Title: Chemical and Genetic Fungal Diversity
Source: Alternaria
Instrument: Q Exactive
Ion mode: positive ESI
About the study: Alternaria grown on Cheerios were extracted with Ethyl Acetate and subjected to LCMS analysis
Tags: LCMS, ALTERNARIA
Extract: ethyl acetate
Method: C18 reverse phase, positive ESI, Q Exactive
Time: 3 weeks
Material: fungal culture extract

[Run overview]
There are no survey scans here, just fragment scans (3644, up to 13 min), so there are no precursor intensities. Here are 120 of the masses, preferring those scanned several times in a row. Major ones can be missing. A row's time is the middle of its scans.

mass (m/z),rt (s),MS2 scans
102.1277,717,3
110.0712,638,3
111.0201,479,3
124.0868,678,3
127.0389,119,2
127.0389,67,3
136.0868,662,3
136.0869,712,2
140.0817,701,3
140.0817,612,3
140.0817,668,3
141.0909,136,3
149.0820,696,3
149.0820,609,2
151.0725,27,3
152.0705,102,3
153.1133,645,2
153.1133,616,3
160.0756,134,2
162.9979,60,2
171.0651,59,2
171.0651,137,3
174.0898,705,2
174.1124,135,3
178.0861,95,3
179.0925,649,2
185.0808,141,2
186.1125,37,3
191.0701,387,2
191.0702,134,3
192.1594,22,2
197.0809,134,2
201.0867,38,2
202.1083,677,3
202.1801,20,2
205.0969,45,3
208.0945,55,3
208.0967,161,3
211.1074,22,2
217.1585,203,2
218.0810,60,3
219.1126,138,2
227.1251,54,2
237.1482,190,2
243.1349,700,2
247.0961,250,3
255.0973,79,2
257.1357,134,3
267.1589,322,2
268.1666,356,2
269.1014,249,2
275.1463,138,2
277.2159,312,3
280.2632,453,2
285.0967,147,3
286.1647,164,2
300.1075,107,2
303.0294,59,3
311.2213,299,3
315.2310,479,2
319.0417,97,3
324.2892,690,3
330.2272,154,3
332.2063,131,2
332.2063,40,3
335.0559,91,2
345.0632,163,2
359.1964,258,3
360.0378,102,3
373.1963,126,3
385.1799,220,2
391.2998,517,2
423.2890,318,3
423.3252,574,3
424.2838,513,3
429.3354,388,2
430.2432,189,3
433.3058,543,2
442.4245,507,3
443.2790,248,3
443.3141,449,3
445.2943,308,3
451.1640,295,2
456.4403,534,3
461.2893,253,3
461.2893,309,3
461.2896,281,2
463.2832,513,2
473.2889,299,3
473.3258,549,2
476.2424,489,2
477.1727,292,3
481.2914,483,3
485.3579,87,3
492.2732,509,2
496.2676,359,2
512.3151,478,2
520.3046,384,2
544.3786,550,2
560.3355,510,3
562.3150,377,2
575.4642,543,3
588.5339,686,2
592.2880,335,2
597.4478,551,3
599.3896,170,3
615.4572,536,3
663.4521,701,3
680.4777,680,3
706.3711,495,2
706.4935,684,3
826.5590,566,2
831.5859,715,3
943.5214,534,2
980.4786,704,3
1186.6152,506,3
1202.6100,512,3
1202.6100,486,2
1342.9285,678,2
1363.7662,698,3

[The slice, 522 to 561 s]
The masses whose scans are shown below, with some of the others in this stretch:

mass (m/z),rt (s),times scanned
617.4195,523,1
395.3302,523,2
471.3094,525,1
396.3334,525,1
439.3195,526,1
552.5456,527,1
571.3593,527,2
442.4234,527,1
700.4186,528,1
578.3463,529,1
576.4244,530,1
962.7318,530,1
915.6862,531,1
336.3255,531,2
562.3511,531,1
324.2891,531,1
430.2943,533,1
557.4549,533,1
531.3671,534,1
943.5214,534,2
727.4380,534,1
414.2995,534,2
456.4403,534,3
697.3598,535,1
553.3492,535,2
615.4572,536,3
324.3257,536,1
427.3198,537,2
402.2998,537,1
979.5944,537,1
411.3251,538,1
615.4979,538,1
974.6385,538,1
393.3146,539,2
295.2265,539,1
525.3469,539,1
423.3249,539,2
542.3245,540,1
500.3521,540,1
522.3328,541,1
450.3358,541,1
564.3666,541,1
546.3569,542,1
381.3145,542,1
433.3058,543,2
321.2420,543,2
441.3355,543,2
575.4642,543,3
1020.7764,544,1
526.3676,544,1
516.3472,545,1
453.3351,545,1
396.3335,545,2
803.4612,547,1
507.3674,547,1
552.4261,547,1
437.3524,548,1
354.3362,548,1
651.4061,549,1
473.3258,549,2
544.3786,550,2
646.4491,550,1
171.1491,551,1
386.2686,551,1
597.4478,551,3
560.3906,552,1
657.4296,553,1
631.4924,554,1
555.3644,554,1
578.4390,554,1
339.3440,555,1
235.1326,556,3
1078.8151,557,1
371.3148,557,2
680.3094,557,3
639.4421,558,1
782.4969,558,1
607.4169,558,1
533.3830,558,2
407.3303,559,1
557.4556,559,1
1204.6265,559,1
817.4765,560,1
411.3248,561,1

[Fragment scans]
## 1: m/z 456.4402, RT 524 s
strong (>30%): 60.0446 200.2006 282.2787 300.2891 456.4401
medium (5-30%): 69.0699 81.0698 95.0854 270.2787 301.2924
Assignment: Tentative composition C28H58NO3+.
Peaks: m/z 456.4401 C28H58NO3+ precursor | m/z 300.2891 C18H38NO2+ | m/z 282.2787 C18H36NO+ | m/z 270.2787 C17H36NO+ | m/z 200.2006 C12H26NO+ | m/z 95.0854 C7H11+ | m/z 81.0698 C6H9+ | m/z 69.0699 C5H9+ | m/z 60.0446 C2H6NO+

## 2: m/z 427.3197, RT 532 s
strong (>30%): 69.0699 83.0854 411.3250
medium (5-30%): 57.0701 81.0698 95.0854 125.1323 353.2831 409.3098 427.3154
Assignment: Composition C28H43O3+; not identified further. Class: Steroids and steroid derivatives.
Chance of each structure for C28H42O3 [M+H]+: 12% 5,8-Epidioxyergosta-6,9(11),22-trien-3-ol, CC(C)C(C)C=CC(C)C1CCC2C34C=CC5(CC(O)CCC5(C)C3=CCC12C)OO4 | 88% not listed
Peaks: m/z 427.3154 C28H43O3+ precursor | m/z 409.3098 C28H41O2+ (loss of H2O) | m/z 353.2831 C25H37O+ (loss of C3H6O2) | m/z 125.1323 C9H17+ | m/z 95.0854 C7H11+ | m/z 83.0854 C6H11+ | m/z 81.0698 C6H9+ | m/z 69.0699 C5H9+ | m/z 57.0701 C4H9+

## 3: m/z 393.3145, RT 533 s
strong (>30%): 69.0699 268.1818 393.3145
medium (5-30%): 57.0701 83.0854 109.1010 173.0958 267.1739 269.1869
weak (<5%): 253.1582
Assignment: Composition C28H41O+; not identified further.
Peaks: m/z 393.3145 C28H41O+ precursor | m/z 268.1818 C19H24O+• | m/z 267.1739 C19H23O+ | m/z 253.1582 C18H21O+ | m/z 173.0958 C12H13O+ | m/z 109.1010 C8H13+ | m/z 83.0854 C6H11+ | m/z 69.0699 C5H9+ | m/z 57.0701 C4H9+

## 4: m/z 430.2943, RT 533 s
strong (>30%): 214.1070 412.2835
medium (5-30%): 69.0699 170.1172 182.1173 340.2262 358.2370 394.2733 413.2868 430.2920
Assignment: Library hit: CCC(C)c1c(O)c(C(=O)C2C3C(C)CC(C)CC3C=CC2C2(C)OC2C)c(O)n1C; C26H39NO4; [M+H]+.
Peaks: m/z 430.2920 C26H40NO4+ precursor | m/z 412.2835 C26H38NO3+ (loss of H2O) | m/z 394.2733 C26H36NO2+ (loss of 2 H2O) | m/z 358.2370 C22H32NO3+ (loss of C4H8O) | m/z 340.2262 C22H30NO2+ (loss of C4H10O2) | m/z 214.1070 C10H16NO4+ | m/z 182.1173 C10H16NO2+ | m/z 170.1172 C9H16NO2+ | m/z 69.0699 C5H9+

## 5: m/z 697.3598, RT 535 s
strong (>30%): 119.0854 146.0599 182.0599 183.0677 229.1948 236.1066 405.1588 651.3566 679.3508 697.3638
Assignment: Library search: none. No formula scored well. Mass differences fit H2O to 679.3508. By mass alone: 119.0854 C9H11+.

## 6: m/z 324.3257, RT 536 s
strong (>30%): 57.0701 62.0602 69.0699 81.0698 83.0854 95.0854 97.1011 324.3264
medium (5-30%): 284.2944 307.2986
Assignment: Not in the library, but it fragments like FA 18:1 amide offset by +42.0470 = +C3H6. So [M+H]+ of C21H41NO. Likely change: C3H6 more (longer chain). The link is tentative.
Peaks: m/z 324.3264 C21H42NO+ precursor | m/z 307.2986 C21H39O+ (loss of NH3) | m/z 97.1011 C7H13+ | m/z 95.0854 C7H11+ | m/z 83.0854 C6H11+ | m/z 81.0698 C6H9+ | m/z 69.0699 C5H9+ | m/z 57.0701 C4H9+

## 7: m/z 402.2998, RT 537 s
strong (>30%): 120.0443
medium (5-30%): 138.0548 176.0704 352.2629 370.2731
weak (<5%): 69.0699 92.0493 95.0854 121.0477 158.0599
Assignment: Composition C25H40NO3+; not identified further.
Peaks: m/z 370.2731 C24H36NO2+ (loss of CH4O) | m/z 352.2629 C24H34NO+ | m/z 176.0704 C10H10NO2+ | m/z 138.0548 C7H8NO2+ | m/z 120.0443 C7H6NO+

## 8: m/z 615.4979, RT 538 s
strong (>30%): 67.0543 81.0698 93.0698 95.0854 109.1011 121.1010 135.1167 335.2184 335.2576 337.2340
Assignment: Composition C39H67O5+; not identified further.
Peaks: m/z 335.2576 C21H35O3+ | m/z 135.1167 C10H15+ | m/z 109.1011 C8H13+ | m/z 95.0854 C7H11+ | m/z 93.0698 C7H9+ | m/z 81.0698 C6H9+ | m/z 67.0543 C5H7+

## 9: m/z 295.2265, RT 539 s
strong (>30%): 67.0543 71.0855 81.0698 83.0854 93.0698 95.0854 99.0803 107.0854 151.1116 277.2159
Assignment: Composition C18H31O3+; not identified further.
Peaks: m/z 277.2159 C18H29O2+ (loss of H2O) | m/z 151.1116 C10H15O+ | m/z 107.0854 C8H11+ | m/z 99.0803 C6H11O+ | m/z 95.0854 C7H11+ | m/z 93.0698 C7H9+ | m/z 83.0854 C6H11+ | m/z 81.0698 C6H9+ | m/z 71.0855 C5H11+ | m/z 67.0543 C5H7+

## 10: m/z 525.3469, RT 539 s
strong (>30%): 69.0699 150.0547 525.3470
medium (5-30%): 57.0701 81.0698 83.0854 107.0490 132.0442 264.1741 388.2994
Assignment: C35H45N2O2+ fits the precursor's mass; [M+H]+ of C35H44N2O2. Structure not assigned.
Peaks: m/z 525.3470 C35H45N2O2+ precursor | m/z 388.2994 C28H38N+ | m/z 264.1741 C19H22N+ | m/z 150.0547 C8H8NO2+ | m/z 132.0442 C8H6NO+ | m/z 107.0490 C7H7O+ | m/z 83.0854 C6H11+ | m/z 81.0698 C6H9+ | m/z 69.0699 C5H9+ | m/z 57.0701 C4H9+

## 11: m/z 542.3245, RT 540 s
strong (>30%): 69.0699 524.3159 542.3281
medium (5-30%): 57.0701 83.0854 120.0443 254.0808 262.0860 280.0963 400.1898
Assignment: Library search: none. Tentative formulas, best first: C35H44NO4+, score 0.69. If C35H44NO4+: fragments: 524.3159 C35H42NO3+, 400.1898 C26H26NO3+, 280.0963 C17H14NO3+, 262.0860 C17H12NO2+, 254.0808 C15H12NO3+, 120.0443 C7H6NO+, 83.0854 C6H11+, 69.0699 C5H9+, 57.0701 C4H9+.

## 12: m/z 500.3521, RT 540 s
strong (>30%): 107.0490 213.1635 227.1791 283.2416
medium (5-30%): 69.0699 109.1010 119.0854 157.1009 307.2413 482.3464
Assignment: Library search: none. Tentative formulas, best first: C34H46NO2+, score 0.66. If C34H46NO2+: fragment formulas: 307.2413 C23H31+, 283.2416 C21H31+, 227.1791 C17H23+, 213.1635 C16H21+, 157.1009 C12H13+, 119.0854 C9H11+, 109.1010 C8H13+, 107.0490 C7H7O+, 69.0699 C5H9+.

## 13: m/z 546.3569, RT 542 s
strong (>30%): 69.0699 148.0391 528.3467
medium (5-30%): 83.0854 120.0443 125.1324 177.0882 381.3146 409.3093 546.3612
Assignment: Precursor ion composition C35H48NO4+; no structure assigned.
Peaks: m/z 546.3612 C35H48NO4+ precursor | m/z 528.3467 C35H46NO3+ (loss of H2O) | m/z 409.3093 C28H41O2+ | m/z 381.3146 C27H41O+ | m/z 148.0391 C8H6NO2+ | m/z 125.1324 C9H17+ | m/z 120.0443 C7H6NO+ | m/z 83.0854 C6H11+ | m/z 69.0699 C5H9+

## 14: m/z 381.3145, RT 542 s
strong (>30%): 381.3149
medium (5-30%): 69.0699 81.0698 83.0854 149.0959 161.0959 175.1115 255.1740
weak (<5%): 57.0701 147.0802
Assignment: Tentative composition C27H41O+.
Peaks: m/z 381.3149 C27H41O+ precursor | m/z 255.1740 C18H23O+ | m/z 175.1115 C12H15O+ | m/z 161.0959 C11H13O+ | m/z 149.0959 C10H13O+ | m/z 147.0802 C10H11O+ | m/z 83.0854 C6H11+ | m/z 81.0698 C6H9+ | m/z 69.0699 C5H9+ | m/z 57.0701 C4H9+

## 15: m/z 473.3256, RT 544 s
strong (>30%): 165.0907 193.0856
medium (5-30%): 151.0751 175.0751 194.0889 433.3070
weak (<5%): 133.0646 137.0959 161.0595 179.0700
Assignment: Tentative composition C29H45O5+.
Peaks: m/z 193.0856 C11H13O3+ | m/z 175.0751 C11H11O2+ | m/z 165.0907 C10H13O2+ | m/z 161.0595 C10H9O2+ | m/z 151.0751 C9H11O2+ | m/z 137.0959 C9H13O+

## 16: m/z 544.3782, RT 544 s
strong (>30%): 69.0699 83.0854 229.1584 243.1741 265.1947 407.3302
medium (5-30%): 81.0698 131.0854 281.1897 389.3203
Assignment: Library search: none. Tentative formulas, best first: C36H50NO3+, score 0.77. If C36H50NO3+: assigned product ions: 407.3302 C29H43O+, 389.3203 C29H41+, 281.1897 C20H25O+, 265.1947 C20H25+, 243.1741 C17H23O+, 229.1584 C16H21O+, 131.0854 C10H11+, 83.0854 C6H11+, 81.0698 C6H9+, 69.0699 C5H9+.

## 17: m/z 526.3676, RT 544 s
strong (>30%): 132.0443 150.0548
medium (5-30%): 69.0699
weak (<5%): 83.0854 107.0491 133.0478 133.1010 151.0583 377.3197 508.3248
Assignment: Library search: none. Tentative formulas, best first: C36H48NO2+, score 0.84. If C36H48NO2+: fragments: 377.3197 C28H41+, 150.0548 C8H8NO2+, 132.0443 C8H6NO+, 69.0699 C5H9+.

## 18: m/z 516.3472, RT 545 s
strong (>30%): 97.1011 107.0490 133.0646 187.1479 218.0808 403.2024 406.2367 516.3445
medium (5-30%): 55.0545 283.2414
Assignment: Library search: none. Tentative formulas, best first: C34H46NO3+, score 0.82. If C34H46NO3+: assigned ions: 406.2367 C26H32NO3+, 283.2414 C21H31+, 218.0808 C12H12NO3+, 187.1479 C14H19+, 133.0646 C9H9O+, 107.0490 C7H7O+, 97.1011 C7H13+, 55.0545 C4H7+.

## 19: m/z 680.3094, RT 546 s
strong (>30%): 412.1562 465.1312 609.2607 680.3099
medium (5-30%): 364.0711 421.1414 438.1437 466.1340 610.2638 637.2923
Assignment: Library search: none. No formula scored well.

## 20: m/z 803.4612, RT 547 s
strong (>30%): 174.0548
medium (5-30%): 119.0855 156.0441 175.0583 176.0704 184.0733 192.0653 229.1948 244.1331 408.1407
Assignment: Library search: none. No formula scored well. By mass alone: 119.0855 C9H11+.

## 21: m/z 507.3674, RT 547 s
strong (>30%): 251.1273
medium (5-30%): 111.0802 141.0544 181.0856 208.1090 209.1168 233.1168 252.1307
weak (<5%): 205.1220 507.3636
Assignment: Tentative composition C30H51O6+.
Peaks: m/z 507.3636 C30H51O6+ precursor | m/z 251.1273 C14H19O4+ | m/z 233.1168 C14H17O3+ | m/z 209.1168 C12H17O3+ | m/z 205.1220 C13H17O2+ | m/z 181.0856 C10H13O3+ | m/z 141.0544 C7H9O3+ | m/z 111.0802 C7H11O+

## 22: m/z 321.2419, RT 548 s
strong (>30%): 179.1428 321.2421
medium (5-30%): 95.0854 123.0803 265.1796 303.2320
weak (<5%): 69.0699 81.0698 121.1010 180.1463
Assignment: A weak lead: FA 20:4;O, C20H32O3, [M+H]+.
Peaks: m/z 321.2421 C20H33O3+ precursor | m/z 303.2320 C20H31O2+ (loss of H2O) | m/z 265.1796 C16H25O3+ (loss of C4H8) | m/z 179.1428 C12H19O+ | m/z 123.0803 C8H11O+ | m/z 95.0854 C7H11+ | m/z 81.0698 C6H9+ | m/z 69.0699 C5H9+

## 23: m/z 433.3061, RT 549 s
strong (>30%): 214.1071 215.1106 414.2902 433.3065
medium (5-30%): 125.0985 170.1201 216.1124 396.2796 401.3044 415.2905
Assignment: Tentative composition C25H41N2O4+. This ion alone may not settle the call.

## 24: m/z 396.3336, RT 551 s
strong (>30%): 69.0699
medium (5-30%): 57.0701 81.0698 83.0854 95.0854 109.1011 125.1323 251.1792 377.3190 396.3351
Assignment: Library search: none. No formula scored well. By mass alone: 125.1323 C9H17+, 109.1011 C8H13+, 95.0854 C7H11+, 83.0854 C6H11+, 81.0698 C6H9+, 69.0699 C5H9+, 57.0701 C4H9+.

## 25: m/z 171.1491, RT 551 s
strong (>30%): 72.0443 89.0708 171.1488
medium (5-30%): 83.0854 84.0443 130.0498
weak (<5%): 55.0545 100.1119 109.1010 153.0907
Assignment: Ion C9H19N2O+, likely [M+H]+ of C9H18N2O; structure open.
Chance of each structure for C9H18N2O [M+H]+: 14% 3-Cyclohexyl-1,1-dimethylurea, CN(C)C(=O)NC1CCCCC1 | 86% not listed
Peaks: m/z 171.1488 C9H19N2O+ precursor | m/z 89.0708 C3H9N2O+ (loss of C6H10) | m/z 84.0443 C4H6NO+ (loss of C5H13N) | m/z 83.0854 C6H11+ (loss of C3H8N2O) | m/z 72.0443 C3H6NO+ (loss of C6H13N) | m/z 55.0545 C4H7+

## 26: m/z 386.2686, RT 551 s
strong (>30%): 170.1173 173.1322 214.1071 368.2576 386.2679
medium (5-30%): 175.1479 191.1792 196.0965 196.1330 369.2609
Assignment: Ion C24H36NO3+, likely [M+H]+ of C24H35NO3; structure open.
Peaks: m/z 386.2679 C24H36NO3+ precursor | m/z 368.2576 C24H34NO2+ (loss of H2O) | m/z 196.1330 C11H18NO2+ | m/z 196.0965 C10H14NO3+ | m/z 191.1792 C14H23+ | m/z 175.1479 C13H19+ | m/z 173.1322 C13H17+ | m/z 170.1173 C9H16NO2+

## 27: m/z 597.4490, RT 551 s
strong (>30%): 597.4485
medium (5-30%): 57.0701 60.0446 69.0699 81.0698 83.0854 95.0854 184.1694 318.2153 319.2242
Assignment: Tentative composition C36H62NaO5+. A better scan would help confirm this.
Peaks: m/z 597.4485 C36H62NaO5+ precursor | m/z 319.2242 C18H32NaO3+ | m/z 95.0854 C7H11+ | m/z 83.0854 C6H11+ | m/z 81.0698 C6H9+ | m/z 69.0699 C5H9+ | m/z 57.0701 C4H9+

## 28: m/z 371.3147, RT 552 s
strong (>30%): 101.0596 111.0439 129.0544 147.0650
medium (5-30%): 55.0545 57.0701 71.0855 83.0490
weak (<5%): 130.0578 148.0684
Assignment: C22H42O4, seen as [M+H]+. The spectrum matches Di(2-ethylhexyl) adipate, CCCCC(CC)COC(=O)CCCCC(=O)OCC(CC)CCCC (MSI level 2).
Peaks: m/z 147.0650 C6H11O4+ | m/z 129.0544 C6H9O3+ | m/z 111.0439 C6H7O2+ | m/z 101.0596 C5H9O2+ | m/z 71.0855 C5H11+ | m/z 57.0701 C4H9+ | m/z 55.0545 C4H7+

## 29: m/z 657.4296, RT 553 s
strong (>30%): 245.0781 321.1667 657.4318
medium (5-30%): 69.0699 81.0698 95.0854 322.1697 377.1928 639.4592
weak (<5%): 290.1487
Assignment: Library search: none. No formula scored well. By mass alone: 95.0854 C7H11+, 81.0698 C6H9+, 69.0699 C5H9+.

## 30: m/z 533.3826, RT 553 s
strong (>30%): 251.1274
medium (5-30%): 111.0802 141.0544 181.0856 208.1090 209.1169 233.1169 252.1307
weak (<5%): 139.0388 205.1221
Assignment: Composition C32H53O6+; not identified further.
Peaks: m/z 251.1274 C14H19O4+ | m/z 233.1169 C14H17O3+ | m/z 209.1169 C12H17O3+ | m/z 205.1221 C13H17O2+ | m/z 181.0856 C10H13O3+ | m/z 141.0544 C7H9O3+ | m/z 139.0388 C7H7O3+ | m/z 111.0802 C7H11O+

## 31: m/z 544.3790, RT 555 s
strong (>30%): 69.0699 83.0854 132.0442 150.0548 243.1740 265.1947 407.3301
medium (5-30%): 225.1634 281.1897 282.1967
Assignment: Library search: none. Tentative formulas, best first: C36H50NO3+, score 0.28. By mass alone: 83.0854 C6H11+, 69.0699 C5H9+.

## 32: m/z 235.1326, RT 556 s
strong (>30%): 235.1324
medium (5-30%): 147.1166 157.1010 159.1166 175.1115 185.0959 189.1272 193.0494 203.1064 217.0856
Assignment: Composition C14H19O3+; not identified further.
Peaks: m/z 235.1324 C14H19O3+ precursor | m/z 203.1064 C13H15O2+ (loss of CH4O) | m/z 189.1272 C13H17O+ (loss of CH2O2) | m/z 185.0959 C13H13O+ | m/z 175.1115 C12H15O+ (loss of C2H4O2) | m/z 159.1166 C12H15+ (loss of C2H4O3) | m/z 157.1010 C12H13+ (loss of C2H6O3) | m/z 147.1166 C11H15+ (loss of C3H4O3)

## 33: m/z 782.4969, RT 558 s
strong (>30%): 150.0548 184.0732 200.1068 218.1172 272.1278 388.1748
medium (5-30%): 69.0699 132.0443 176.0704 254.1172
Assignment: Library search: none. No formula scored well. By mass alone: 69.0699 C5H9+.

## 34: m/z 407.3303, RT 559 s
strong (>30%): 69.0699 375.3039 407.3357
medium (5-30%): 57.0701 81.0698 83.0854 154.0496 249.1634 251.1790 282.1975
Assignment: Composition C29H43O+; not identified further.
Chance of each structure for C29H46O3 [M+H-2H2O]+: 22% COC1C=C2C(=CCC3(C)C2CCC3C(C)C=CC(C)C(C)C)C2(C)CCC(O)CC12O | 8% COC1C2=C3CCC(C(C)C=CC(C)C(C)C)C3(C)CCC2C2(C)CCC(O)CC23OC13 | 70% not listed
Peaks: m/z 375.3039 C28H39+ (loss of CH4O) | m/z 282.1975 C20H26O+• | m/z 251.1790 C19H23+ | m/z 249.1634 C19H21+ | m/z 83.0854 C6H11+ | m/z 81.0698 C6H9+ | m/z 69.0699 C5H9+ | m/z 57.0701 C4H9+

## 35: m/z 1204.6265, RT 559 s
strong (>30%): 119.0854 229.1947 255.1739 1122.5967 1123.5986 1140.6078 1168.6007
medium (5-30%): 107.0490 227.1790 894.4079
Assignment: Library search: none. No formula scored well. By mass alone: 119.0854 C9H11+, 107.0490 C7H7O+.

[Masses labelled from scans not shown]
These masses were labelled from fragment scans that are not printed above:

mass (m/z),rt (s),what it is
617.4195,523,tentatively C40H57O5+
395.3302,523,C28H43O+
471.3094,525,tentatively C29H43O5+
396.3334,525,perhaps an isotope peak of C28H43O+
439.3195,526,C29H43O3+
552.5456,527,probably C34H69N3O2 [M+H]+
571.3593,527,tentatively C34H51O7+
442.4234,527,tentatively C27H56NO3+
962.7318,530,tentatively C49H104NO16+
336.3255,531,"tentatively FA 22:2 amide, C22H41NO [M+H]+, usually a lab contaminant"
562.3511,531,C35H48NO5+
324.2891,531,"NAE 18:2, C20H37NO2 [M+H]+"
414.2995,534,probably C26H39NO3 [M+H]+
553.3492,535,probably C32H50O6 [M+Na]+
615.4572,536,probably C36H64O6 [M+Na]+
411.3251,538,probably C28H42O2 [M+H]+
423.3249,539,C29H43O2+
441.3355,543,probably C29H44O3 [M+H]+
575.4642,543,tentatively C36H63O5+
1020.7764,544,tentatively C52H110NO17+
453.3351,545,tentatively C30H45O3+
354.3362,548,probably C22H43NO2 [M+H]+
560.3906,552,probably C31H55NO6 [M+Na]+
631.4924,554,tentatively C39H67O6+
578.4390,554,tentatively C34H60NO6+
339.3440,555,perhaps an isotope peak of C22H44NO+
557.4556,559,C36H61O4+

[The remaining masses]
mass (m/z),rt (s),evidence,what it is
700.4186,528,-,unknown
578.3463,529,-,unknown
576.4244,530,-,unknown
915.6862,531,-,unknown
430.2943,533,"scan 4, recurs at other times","putatively CCC(C)c1c(O)c(C(=O)C2C3C(C)CC(C)CC3C=CC2C2(C)OC2C)c(O)n1C, C26H39NO4 [M+H]+ (perhaps background, or a peak's tail)"
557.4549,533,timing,probably [M+H-2H2O]+ of the molecule that gives 615.4572 (C36H64O6)
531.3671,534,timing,probably [M+H]+ of the molecule that gives 553.3492 (C32H50O6)
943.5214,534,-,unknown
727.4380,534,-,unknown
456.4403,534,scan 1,tentatively C28H58NO3+
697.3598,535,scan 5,unknown
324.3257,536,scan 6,probably C21H41NO [M+H]+
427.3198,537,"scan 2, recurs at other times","C28H43O3+ (perhaps background, or a peak's tail)"
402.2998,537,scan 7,C25H40NO3+
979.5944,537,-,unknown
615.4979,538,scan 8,C39H67O5+
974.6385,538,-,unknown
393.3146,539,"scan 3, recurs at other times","C28H41O+ (perhaps background, or a peak's tail)"
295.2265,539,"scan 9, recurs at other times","C18H31O3+ (perhaps background, or a peak's tail)"
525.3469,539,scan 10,probably C35H44N2O2 [M+H]+
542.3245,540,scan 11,unknown
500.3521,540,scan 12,unknown
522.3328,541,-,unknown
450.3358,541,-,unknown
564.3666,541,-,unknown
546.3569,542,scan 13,C35H48NO4+
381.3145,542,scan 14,tentatively C27H41O+
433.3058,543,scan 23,tentatively C25H41N2O4+
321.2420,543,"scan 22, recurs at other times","tentatively FA 20:4;O, C20H32O3 [M+H]+ (perhaps background, or a peak's tail)"
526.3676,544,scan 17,unknown
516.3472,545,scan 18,unknown
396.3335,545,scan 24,unknown
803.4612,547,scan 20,unknown
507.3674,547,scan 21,tentatively C30H51O6+
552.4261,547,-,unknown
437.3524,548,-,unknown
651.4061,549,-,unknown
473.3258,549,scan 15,tentatively C29H45O5+
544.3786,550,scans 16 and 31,unknown
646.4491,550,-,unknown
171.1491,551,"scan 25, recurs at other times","probably C9H18N2O [M+H]+ (perhaps background, or a peak's tail)"
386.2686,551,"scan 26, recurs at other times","probably C24H35NO3 [M+H]+ (perhaps background, or a peak's tail)"
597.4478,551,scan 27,tentatively C36H62NaO5+
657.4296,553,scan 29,unknown
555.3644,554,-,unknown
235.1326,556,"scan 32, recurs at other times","C14H19O3+ (perhaps background, or a peak's tail)"
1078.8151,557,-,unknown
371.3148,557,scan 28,"putatively Di(2-ethylhexyl) adipate, C22H42O4 [M+H]+, usually a lab contaminant"
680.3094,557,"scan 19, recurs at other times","unknown (perhaps background, or a peak's tail)"
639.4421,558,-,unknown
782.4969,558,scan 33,unknown
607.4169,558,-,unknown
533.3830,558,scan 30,C32H53O6+
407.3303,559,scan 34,C29H43O+
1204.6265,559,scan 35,unknown
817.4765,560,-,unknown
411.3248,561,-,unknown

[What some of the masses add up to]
- At 535 s, 2 masses probably come from one molecule, C32H50O6: 553.3492 [M+Na]+ and 531.3671 [M+H]+.
- At 536 s, 2 masses probably come from one molecule, C36H64O6: 615.4572 [M+Na]+ and 557.4549 [M+H-2H2O]+.